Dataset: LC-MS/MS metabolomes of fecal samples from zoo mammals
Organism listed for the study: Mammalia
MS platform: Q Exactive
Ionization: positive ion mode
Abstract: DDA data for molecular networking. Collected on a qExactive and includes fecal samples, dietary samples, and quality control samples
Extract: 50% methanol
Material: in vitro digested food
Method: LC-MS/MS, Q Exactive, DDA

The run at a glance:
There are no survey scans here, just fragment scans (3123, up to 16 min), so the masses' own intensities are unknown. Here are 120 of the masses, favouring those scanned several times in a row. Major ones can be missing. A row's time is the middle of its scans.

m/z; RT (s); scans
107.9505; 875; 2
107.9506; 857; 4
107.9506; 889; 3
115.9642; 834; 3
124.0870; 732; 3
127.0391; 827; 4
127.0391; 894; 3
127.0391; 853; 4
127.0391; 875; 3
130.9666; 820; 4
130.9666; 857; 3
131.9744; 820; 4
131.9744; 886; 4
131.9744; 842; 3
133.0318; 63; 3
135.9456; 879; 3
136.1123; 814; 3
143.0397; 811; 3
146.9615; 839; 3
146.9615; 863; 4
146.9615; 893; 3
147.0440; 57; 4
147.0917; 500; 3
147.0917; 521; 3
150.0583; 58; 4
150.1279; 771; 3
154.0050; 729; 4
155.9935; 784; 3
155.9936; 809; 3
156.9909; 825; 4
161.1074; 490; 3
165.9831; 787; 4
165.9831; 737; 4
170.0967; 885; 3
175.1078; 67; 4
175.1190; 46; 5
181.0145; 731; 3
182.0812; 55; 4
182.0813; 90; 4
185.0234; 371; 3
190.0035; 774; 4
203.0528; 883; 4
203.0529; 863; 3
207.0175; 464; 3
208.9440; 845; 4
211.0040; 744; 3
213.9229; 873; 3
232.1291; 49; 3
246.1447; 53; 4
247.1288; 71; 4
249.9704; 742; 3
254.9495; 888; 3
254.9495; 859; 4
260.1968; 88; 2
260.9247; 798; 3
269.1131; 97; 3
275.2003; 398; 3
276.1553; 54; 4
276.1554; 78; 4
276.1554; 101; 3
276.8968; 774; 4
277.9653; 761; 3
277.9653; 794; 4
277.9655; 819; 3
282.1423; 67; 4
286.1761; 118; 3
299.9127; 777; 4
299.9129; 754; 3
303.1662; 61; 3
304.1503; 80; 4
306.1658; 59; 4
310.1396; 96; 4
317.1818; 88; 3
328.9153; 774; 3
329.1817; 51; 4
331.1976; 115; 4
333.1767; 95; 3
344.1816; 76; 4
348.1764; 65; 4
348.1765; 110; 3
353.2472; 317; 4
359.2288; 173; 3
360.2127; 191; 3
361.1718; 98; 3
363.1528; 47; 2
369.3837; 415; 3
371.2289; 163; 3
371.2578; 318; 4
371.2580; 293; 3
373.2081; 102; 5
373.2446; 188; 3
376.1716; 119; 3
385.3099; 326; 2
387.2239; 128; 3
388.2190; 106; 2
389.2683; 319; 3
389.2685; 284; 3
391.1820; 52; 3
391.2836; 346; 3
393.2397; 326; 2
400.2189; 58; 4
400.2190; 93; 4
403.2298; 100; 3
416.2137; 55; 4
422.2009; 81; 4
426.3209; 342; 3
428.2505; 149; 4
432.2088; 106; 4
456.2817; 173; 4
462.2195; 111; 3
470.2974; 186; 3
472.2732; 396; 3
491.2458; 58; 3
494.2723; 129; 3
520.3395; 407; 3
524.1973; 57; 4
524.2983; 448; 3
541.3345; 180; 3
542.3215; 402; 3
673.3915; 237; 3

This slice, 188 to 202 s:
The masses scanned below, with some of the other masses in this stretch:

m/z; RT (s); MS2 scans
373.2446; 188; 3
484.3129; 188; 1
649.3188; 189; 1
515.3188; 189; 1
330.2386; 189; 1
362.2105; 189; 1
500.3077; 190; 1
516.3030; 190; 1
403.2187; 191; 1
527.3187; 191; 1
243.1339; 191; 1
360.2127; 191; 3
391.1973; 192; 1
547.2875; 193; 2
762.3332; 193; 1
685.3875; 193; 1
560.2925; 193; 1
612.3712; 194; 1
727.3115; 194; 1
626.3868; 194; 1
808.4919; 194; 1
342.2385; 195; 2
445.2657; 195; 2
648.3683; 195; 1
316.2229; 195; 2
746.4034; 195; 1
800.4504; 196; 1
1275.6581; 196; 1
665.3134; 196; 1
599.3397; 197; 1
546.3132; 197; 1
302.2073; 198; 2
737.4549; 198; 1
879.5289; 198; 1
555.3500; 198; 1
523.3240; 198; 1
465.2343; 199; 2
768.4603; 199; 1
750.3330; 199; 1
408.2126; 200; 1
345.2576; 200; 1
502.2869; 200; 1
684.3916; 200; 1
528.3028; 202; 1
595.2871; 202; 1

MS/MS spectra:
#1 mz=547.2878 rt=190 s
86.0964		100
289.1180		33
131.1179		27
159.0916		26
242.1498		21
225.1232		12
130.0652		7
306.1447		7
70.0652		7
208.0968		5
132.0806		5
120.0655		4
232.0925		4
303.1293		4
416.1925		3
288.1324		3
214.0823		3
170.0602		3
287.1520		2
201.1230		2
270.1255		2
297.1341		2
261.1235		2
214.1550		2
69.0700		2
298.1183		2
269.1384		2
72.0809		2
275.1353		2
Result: Tentative composition C26H39N6O7+.
Peaks:
m/z 306.1447 C15H20N3O4+
m/z 289.1180 C15H17N2O4+
m/z 242.1498 C11H20N3O3+
m/z 232.0925 C8H14N3O5+
m/z 225.1232 C11H17N2O3+
m/z 208.0968 C11H14NO3+
m/z 159.0916 C10H11N2+
m/z 132.0806 C9H10N+
m/z 131.1179 C6H15N2O+
m/z 130.0652 C9H8N+
m/z 120.0655 C4H10NO3+
m/z 86.0964 C5H12N+
m/z 70.0652 C4H8N+

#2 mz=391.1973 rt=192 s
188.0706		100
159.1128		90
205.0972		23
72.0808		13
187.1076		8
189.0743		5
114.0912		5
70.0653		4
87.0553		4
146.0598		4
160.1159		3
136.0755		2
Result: Likely formula C19H26N4O5 ([M+H]+, ion C19H27N4O5+).
Peaks:
m/z 205.0972 C11H13N2O2+ loss of C8H14N2O3
m/z 188.0706 C11H10NO2+
m/z 187.1076 C8H15N2O3+
m/z 159.1128 C7H15N2O2+
m/z 114.0912 C6H12NO+
m/z 72.0808 C4H10N+
m/z 70.0653 C4H8N+
Ranked candidates for C19H26N4O5 [M+H]+:
CC(C)C(N)C(=O)NC(CO)C(=O)NC(Cc1c[nH]c2ccccc12)C(=O)O, p=21%
CC(C)C(NC(=O)C(N)CO)C(=O)NC(Cc1c[nH]c2ccccc12)C(=O)O, p=3%
something else, p=76%

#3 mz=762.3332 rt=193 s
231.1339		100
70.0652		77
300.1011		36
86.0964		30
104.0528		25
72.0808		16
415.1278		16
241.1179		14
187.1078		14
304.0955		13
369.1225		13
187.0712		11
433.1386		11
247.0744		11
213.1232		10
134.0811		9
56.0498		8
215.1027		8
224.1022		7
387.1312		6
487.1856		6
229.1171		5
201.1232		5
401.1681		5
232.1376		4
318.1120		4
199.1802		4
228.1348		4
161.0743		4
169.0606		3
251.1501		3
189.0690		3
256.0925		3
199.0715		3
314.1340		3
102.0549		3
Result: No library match. Formula: undetermined. Low-mass fragments fit 134.0811 C5H12NO3+, 86.0964 C5H12N+, 72.0808 C4H10N+, 70.0652 C4H8N+, 56.0498 C3H6N+. Commonly read as 86.0964 (leucine or isoleucine immonium), 70.0652 (proline immonium), though other structures fit.

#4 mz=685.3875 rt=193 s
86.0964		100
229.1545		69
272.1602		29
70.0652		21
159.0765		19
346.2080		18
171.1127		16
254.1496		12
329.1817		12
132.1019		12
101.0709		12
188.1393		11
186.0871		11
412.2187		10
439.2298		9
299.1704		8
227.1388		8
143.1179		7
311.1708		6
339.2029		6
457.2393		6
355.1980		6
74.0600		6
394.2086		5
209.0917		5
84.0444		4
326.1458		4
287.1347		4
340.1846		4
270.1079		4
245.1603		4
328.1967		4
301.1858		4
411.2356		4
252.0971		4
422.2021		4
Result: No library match. Formula: undetermined. Low-mass fragments fit 171.1127 C8H15N2O2+, 159.0765 C6H11N2O3+, 143.1179 C7H15N2O+, 132.1019 C6H14NO2+, 101.0709 C4H9N2O+, 86.0964 C5H12N+, 74.0600 C3H8NO+, 70.0652 C4H8N+. Commonly read as 86.0964 (leucine or isoleucine immonium), 70.0652 (proline immonium), though other structures fit.

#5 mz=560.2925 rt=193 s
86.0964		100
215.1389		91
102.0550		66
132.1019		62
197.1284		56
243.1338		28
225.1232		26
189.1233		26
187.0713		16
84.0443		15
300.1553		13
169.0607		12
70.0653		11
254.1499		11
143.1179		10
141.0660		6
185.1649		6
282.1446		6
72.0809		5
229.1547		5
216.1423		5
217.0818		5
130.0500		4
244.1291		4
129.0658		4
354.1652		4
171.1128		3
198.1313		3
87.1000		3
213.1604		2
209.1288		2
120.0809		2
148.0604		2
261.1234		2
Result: [M+H]+ of C24H41N5O10; a weak lead is CCC(C)C(NC(=O)C(C)NC(=O)C(CC(C)C)NC(=O)C(N)CCC(=O)O)C(=O)NC(CC(=O)O)C(=O)O or something close to it.
Peaks:
m/z 300.1553 C13H22N3O5+
m/z 282.1446 C13H20N3O4+
m/z 254.1499 C12H20N3O3+
m/z 244.1291 C10H18N3O4+
m/z 243.1338 C11H19N2O4+
m/z 229.1547 C11H21N2O3+
m/z 225.1232 C11H17N2O3+
m/z 217.0818 C8H13N2O5+
m/z 215.1389 C10H19N2O3+
m/z 197.1284 C10H17N2O2+
m/z 189.1233 C8H17N2O3+
m/z 187.0713 C7H11N2O4+
m/z 185.1649 C10H21N2O+
m/z 169.0607 C7H9N2O3+
m/z 143.1179 C7H15N2O+
m/z 141.0660 C6H9N2O2+
m/z 132.1019 C6H14NO2+
m/z 130.0500 C5H8NO3+
m/z 129.0658 C5H9N2O2+
m/z 102.0550 C4H8NO2+
m/z 86.0964 C5H12N+
m/z 84.0443 C4H6NO+
m/z 72.0809 C4H10N+
m/z 70.0653 C4H8N+

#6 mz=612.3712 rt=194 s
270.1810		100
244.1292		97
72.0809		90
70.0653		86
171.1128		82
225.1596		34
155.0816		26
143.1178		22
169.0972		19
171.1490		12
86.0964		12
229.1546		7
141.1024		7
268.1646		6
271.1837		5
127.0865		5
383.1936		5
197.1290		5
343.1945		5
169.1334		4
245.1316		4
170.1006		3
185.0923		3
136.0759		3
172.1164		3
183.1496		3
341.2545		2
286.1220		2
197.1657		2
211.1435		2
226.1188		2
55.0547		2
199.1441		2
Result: Tentative composition C28H50N7O8+.
Peaks:
m/z 270.1810 C13H24N3O3+
m/z 268.1646 C13H22N3O3+
m/z 244.1292 C10H18N3O4+
m/z 229.1546 C11H21N2O3+
m/z 225.1596 C12H21N2O2+
m/z 197.1290 C10H17N2O2+
m/z 171.1490 C9H19N2O+
m/z 171.1128 C8H15N2O2+
m/z 169.1334 C9H17N2O+
m/z 169.0972 C8H13N2O2+
m/z 155.0816 C7H11N2O2+
m/z 143.1178 C7H15N2O+
m/z 141.1024 C7H13N2O+
m/z 127.0865 C6H11N2O+
m/z 86.0964 C5H12N+
m/z 72.0809 C4H10N+
m/z 70.0653 C4H8N+

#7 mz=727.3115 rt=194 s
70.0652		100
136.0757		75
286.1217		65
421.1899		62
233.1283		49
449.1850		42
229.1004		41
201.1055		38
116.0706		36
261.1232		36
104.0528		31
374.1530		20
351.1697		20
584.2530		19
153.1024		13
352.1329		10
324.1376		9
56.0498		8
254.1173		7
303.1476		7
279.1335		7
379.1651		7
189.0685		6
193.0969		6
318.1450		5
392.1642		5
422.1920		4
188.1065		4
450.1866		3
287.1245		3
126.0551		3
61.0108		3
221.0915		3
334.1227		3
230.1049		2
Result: Tentative composition C35H47N6O9S+.
Peaks:
m/z 584.2530 C29H38N5O6S+ loss of C6H9NO3
m/z 279.1335 C14H19N2O4+
m/z 261.1232 C14H17N2O3+
m/z 233.1283 C13H17N2O2+
m/z 201.1055 C9H17N2OS+
m/z 193.0969 C10H13N2O2+
m/z 189.0685 C7H13N2O2S+
m/z 153.1024 C8H13N2O+
m/z 136.0757 C8H10NO+
m/z 116.0706 C5H10NO2+
m/z 104.0528 C4H10NS+
m/z 70.0652 C4H8N+
m/z 56.0498 C3H6N+

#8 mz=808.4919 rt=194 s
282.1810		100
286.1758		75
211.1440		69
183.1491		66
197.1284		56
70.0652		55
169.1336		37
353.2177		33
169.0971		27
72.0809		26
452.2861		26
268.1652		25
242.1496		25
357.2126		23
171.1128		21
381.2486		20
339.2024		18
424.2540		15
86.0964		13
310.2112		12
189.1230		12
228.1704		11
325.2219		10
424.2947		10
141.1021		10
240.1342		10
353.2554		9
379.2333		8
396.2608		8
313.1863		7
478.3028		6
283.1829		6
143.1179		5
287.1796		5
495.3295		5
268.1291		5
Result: Tentative composition C38H66N9O10+.
Peaks:
m/z 495.3295 C24H43N6O5+
m/z 478.3028 C24H40N5O5+
m/z 424.2540 C19H38NO9+
m/z 353.2554 C18H33N4O3+
m/z 339.2024 C16H27N4O4+
m/z 325.2219 C15H33O7+
m/z 310.2112 C14H26N6O2+•
m/z 286.1758 C13H24N3O4+
m/z 282.1810 C14H24N3O3+
m/z 268.1652 C13H22N3O3+
m/z 268.1291 C12H18N3O4+
m/z 242.1496 C11H20N3O3+
m/z 240.1342 C11H18N3O3+
m/z 228.1704 C11H22N3O2+
m/z 211.1440 C11H19N2O2+
m/z 197.1284 C10H17N2O2+
m/z 189.1230 C8H17N2O3+
m/z 183.1491 C10H19N2O+
m/z 171.1128 C8H15N2O2+
m/z 169.1336 C9H17N2O+
m/z 169.0971 C8H13N2O2+
m/z 143.1179 C7H15N2O+
m/z 141.1021 C7H13N2O+
m/z 86.0964 C5H12N+
m/z 72.0809 C4H10N+
m/z 70.0652 C4H8N+

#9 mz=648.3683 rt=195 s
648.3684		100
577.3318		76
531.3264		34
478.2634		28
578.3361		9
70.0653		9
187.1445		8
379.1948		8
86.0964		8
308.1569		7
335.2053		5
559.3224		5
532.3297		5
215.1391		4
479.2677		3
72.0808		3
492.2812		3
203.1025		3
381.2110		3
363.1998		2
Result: Likely formula C29H51N7O8 ([M+Na]+, ion C29H51N7NaO8+). Likely class: Polypeptides.
Peaks:
m/z 648.3684 C29H51N7NaO8+ (precursor)
m/z 577.3318 C26H46N6NaO7+ loss of C3H5NO
m/z 531.3264 C25H44N6NaO5+ loss of C4H7NO3
m/z 478.2634 C21H37N5NaO6+ loss of C8H14N2O2
m/z 379.1948 C16H28N4NaO5+
m/z 335.2053 C15H28N4NaO3+
m/z 308.1569 C10H22N5O6+
m/z 215.1391 C10H19N2O3+
m/z 187.1445 C9H19N2O2+
m/z 86.0964 C5H12N+
m/z 70.0653 C4H8N+

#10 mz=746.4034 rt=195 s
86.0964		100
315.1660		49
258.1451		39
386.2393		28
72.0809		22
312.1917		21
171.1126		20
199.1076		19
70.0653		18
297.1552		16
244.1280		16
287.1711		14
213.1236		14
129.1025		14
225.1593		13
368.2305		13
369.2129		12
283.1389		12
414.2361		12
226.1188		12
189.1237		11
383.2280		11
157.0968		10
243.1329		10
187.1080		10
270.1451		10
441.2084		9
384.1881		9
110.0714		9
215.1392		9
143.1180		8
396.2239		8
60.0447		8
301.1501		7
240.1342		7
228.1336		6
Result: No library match. Formula: undetermined. Low-mass fragments fit 171.1126 C8H15N2O2+, 157.0968 C7H13N2O2+, 143.1180 C7H15N2O+, 129.1025 C6H13N2O+, 110.0714 C5H8N3+, 86.0964 C5H12N+, 72.0809 C4H10N+, 70.0653 C4H8N+, 60.0447 C2H6NO+. Commonly read as 86.0964 (leucine or isoleucine immonium), 70.0653 (proline immonium), though other structures fit.

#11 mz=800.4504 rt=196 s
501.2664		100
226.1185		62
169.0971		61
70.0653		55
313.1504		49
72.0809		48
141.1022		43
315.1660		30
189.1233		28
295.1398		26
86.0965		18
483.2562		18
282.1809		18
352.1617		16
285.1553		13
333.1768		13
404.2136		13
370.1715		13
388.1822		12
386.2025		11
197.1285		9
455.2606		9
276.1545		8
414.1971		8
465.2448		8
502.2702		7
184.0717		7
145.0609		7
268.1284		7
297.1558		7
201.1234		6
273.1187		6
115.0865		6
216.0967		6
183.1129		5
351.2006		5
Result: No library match. Formula: undetermined. Low-mass fragments fit 169.0971 C8H13N2O2+, 145.0609 C5H9N2O3+, 141.1022 C7H13N2O+, 115.0865 C5H11N2O+, 86.0965 C5H12N+, 72.0809 C4H10N+, 70.0653 C4H8N+. Commonly read as 70.0653 (proline immonium), though other structures fit.

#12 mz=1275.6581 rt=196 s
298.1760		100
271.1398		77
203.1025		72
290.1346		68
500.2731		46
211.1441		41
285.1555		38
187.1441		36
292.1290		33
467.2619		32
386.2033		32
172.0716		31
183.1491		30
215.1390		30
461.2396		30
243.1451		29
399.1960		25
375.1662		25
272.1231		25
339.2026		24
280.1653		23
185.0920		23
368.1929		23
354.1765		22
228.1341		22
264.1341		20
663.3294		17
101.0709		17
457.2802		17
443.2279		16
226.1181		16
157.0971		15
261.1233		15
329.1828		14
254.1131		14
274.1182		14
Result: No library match. Formula: undetermined. Low-mass fragments fit 172.0716 C6H10N3O3+, 157.0971 C7H13N2O2+, 101.0709 C4H9N2O+.

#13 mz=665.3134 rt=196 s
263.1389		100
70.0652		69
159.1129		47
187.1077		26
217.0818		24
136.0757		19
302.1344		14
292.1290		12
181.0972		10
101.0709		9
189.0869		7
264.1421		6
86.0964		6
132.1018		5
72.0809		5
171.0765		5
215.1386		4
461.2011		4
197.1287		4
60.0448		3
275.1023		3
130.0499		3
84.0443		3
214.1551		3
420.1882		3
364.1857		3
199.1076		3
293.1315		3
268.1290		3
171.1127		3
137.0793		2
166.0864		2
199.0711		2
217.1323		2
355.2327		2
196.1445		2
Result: Tentative composition C30H45N6O11+.
Peaks:
m/z 302.1344 C12H20N3O6+
m/z 292.1290 C14H18N3O4+
m/z 263.1389 C14H19N2O3+
m/z 217.0818 C8H13N2O5+
m/z 215.1386 C10H19N2O3+
m/z 189.0869 C7H13N2O4+
m/z 187.1077 C8H15N2O3+
m/z 181.0972 C9H13N2O2+
m/z 171.0765 C7H11N2O3+
m/z 159.1129 C7H15N2O2+
m/z 136.0757 C8H10NO+
m/z 132.1018 C6H14NO2+
m/z 101.0709 C4H9N2O+
m/z 86.0964 C5H12N+
m/z 72.0809 C4H10N+
m/z 70.0652 C4H8N+
Ranked candidates for C30H44N6O11 [M+H]+:
CC(=O)NC(CO)C(=O)NC(C(=O)NC(CO)C(=O)NC(CO)C(=O)N1CCCC1C(=O)NC(Cc1ccccc1)C(=O)O)C(C)C (in silico), p=11%
CC(NC(=O)C1CCCN1C(=O)C(CO)NC(=O)C(N)C(C)C)C(=O)NC(Cc1ccc(O)cc1)C(=O)NC(CCC(=O)O)C(=O)O, p=4%
something else, p=85%

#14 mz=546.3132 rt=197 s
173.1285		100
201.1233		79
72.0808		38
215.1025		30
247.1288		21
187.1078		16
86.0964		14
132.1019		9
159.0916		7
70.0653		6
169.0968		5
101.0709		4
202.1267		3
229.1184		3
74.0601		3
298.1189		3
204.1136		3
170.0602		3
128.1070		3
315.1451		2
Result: Ion formula C24H44N5O9+; adduct and structure open.
Peaks:
m/z 247.1288 C10H19N2O5+
m/z 215.1025 C9H15N2O4+
m/z 201.1233 C9H17N2O3+
m/z 187.1078 C8H15N2O3+
m/z 173.1285 C8H17N2O2+
m/z 169.0968 C8H13N2O2+
m/z 159.0916 C10H11N2+
m/z 132.1019 C6H14NO2+
m/z 101.0709 C4H9N2O+
m/z 86.0964 C5H12N+
m/z 72.0808 C4H10N+
m/z 70.0653 C4H8N+

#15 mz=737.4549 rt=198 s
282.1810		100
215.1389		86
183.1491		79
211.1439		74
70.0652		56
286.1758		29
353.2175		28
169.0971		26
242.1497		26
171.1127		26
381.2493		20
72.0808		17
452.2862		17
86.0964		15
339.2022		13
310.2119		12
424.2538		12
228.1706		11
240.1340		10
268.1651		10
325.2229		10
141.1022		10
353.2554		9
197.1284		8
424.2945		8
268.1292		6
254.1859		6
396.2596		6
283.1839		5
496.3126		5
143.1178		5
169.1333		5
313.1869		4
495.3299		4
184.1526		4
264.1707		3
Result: Tentative composition C35H61N8O9+.
Peaks:
m/z 496.3126 C24H42N5O6+
m/z 424.2538 C19H38NO9+
m/z 353.2554 C18H33N4O3+
m/z 310.2119 C16H28N3O3+
m/z 286.1758 C13H24N3O4+
m/z 282.1810 C14H24N3O3+
m/z 268.1651 C13H22N3O3+
m/z 268.1292 C12H18N3O4+
m/z 254.1859 C13H24N3O2+
m/z 242.1497 C11H20N3O3+
m/z 240.1340 C11H18N3O3+
m/z 228.1706 C11H22N3O2+
m/z 215.1389 C10H19N2O3+
m/z 211.1439 C11H19N2O2+
m/z 197.1284 C10H17N2O2+
m/z 183.1491 C10H19N2O+
m/z 171.1127 C8H15N2O2+
m/z 169.1333 C9H17N2O+
m/z 169.0971 C8H13N2O2+
m/z 143.1178 C7H15N2O+
m/z 141.1022 C7H13N2O+
m/z 86.0964 C5H12N+
m/z 72.0808 C4H10N+
m/z 70.0652 C4H8N+

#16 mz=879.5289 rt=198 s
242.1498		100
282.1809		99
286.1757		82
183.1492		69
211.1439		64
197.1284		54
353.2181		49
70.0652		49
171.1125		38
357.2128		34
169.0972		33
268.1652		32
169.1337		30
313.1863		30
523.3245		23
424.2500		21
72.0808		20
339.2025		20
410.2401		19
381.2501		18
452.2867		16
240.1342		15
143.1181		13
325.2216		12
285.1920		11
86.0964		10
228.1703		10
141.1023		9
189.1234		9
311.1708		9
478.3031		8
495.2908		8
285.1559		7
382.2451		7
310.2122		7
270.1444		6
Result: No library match. Formula: undetermined. Low-mass fragments fit 171.1125 C8H15N2O2+, 169.1337 C9H17N2O+, 169.0972 C8H13N2O2+, 143.1181 C7H15N2O+, 141.1023 C7H13N2O+, 86.0964 C5H12N+, 72.0808 C4H10N+, 70.0652 C4H8N+. Commonly read as 70.0652 (proline immonium), though other structures fit.

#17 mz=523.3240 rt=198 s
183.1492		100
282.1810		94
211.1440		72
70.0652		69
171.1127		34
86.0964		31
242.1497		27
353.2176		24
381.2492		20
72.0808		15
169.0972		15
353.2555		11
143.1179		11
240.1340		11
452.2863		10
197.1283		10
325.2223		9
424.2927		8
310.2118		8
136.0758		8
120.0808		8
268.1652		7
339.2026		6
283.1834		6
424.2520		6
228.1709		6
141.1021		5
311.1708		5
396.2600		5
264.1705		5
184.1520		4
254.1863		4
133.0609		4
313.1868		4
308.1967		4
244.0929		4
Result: Likely formula C25H42N6O6 ([M+H]+, ion C25H43N6O6+). Likely class: Carboxylic acids and derivatives.
Peaks:
m/z 452.2863 C22H38N5O5+ loss of C3H5NO
m/z 424.2927 C21H38N5O4+ loss of C4H5NO2
m/z 396.2600 C19H34N5O4+ loss of C6H9NO2
m/z 381.2492 C19H33N4O4+ loss of C6H10N2O2
m/z 353.2555 C18H33N4O3+ loss of C7H10N2O3
m/z 353.2176 C17H29N4O4+ loss of C8H14N2O2
m/z 339.2026 C16H27N4O4+ loss of C9H16N2O2
m/z 313.1868 C14H25N4O4+
m/z 311.1708 C14H23N4O4+
m/z 310.2118 C16H28N3O3+
m/z 282.1810 C14H24N3O3+
m/z 268.1652 C13H22N3O3+
m/z 264.1705 C14H22N3O2+
m/z 254.1863 C13H24N3O2+
m/z 242.1497 C11H20N3O3+
m/z 240.1340 C11H18N3O3+
m/z 228.1709 C11H22N3O2+
m/z 211.1440 C11H19N2O2+
m/z 197.1283 C10H17N2O2+
m/z 183.1492 C10H19N2O+
m/z 171.1127 C8H15N2O2+
m/z 169.0972 C8H13N2O2+
m/z 143.1179 C7H15N2O+
m/z 141.1021 C7H13N2O+
m/z 136.0758 C8H10NO+
m/z 133.0609 C4H9N2O3+
m/z 120.0808 C8H10N+
m/z 86.0964 C5H12N+
m/z 72.0808 C4H10N+
m/z 70.0652 C4H8N+

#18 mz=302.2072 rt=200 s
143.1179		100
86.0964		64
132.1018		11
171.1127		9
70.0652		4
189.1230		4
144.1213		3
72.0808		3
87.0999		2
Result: Likely formula C14H27N3O4 ([M+H]+, ion C14H28N3O4+).
Peaks:
m/z 171.1127 C8H15N2O2+ loss of C6H13NO2
m/z 143.1179 C7H15N2O+ loss of C7H13NO3
m/z 132.1018 C6H14NO2+ loss of C8H14N2O2
m/z 86.0964 C5H12N+
Ranked candidates for C14H27N3O4 [M+H]+:
Gly-Ile-Ile, CCC(C)C(NC(=O)C(NC(=O)CN)C(C)CC)C(=O)O, p=17%
Gly-Leu-Ile, CCC(C)C(NC(=O)C(CC(C)C)NC(=O)CN)C(=O)O, p=5%
Gly-Ile-Leu, CCC(C)C(NC(=O)CN)C(=O)NC(CC(C)C)C(=O)O, p=4%
something else, p=74%

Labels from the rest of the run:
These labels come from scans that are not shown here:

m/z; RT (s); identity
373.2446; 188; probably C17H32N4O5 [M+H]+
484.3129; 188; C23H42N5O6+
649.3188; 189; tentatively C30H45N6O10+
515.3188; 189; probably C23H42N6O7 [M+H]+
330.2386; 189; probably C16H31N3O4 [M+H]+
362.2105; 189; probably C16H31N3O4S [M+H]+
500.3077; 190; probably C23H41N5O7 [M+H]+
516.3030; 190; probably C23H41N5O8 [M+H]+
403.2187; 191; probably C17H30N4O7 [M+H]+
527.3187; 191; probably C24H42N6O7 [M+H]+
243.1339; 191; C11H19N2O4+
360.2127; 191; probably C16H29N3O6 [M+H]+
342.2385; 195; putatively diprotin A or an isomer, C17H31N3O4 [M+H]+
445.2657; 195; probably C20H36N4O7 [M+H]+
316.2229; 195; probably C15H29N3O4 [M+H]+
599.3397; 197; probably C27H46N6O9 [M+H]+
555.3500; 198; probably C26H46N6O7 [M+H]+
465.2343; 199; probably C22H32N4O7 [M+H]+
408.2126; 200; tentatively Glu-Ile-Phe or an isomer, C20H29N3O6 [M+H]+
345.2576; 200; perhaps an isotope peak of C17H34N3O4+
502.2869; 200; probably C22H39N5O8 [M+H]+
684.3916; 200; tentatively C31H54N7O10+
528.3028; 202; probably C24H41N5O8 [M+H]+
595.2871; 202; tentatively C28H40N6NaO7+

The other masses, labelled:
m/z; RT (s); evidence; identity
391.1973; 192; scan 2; probably C19H26N4O5 [M+H]+
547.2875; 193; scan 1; tentatively C26H39N6O7+
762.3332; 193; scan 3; unknown
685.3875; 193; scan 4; unknown
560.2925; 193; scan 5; tentatively CCC(C)C(NC(=O)C(C)NC(=O)C(CC(C)C)NC(=O)C(N)CCC(=O)O)C(=O)NC(CC(=O)O)C(=O)O or an isomer, C24H41N5O10 [M+H]+
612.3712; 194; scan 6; tentatively C28H50N7O8+
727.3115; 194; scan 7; tentatively C35H47N6O9S+
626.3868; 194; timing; probably [M+H]+ of the molecule that gives 648.3683 (C29H51N7O8)
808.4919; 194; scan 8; tentatively C38H66N9O10+
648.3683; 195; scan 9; probably C29H51N7O8 [M+Na]+
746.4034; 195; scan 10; unknown
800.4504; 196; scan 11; unknown
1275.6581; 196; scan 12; unknown
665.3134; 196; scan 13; tentatively C30H45N6O11+
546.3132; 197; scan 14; C24H44N5O9+
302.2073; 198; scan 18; probably C14H27N3O4 [M+H]+
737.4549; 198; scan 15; tentatively C35H61N8O9+
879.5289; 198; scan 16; unknown
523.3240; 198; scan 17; probably C25H42N6O6 [M+H]+
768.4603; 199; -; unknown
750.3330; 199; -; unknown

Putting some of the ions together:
- At 195 s, 2 masses probably come from one molecule, C29H51N7O8: 648.3683 [M+Na]+ and 626.3868 [M+H]+.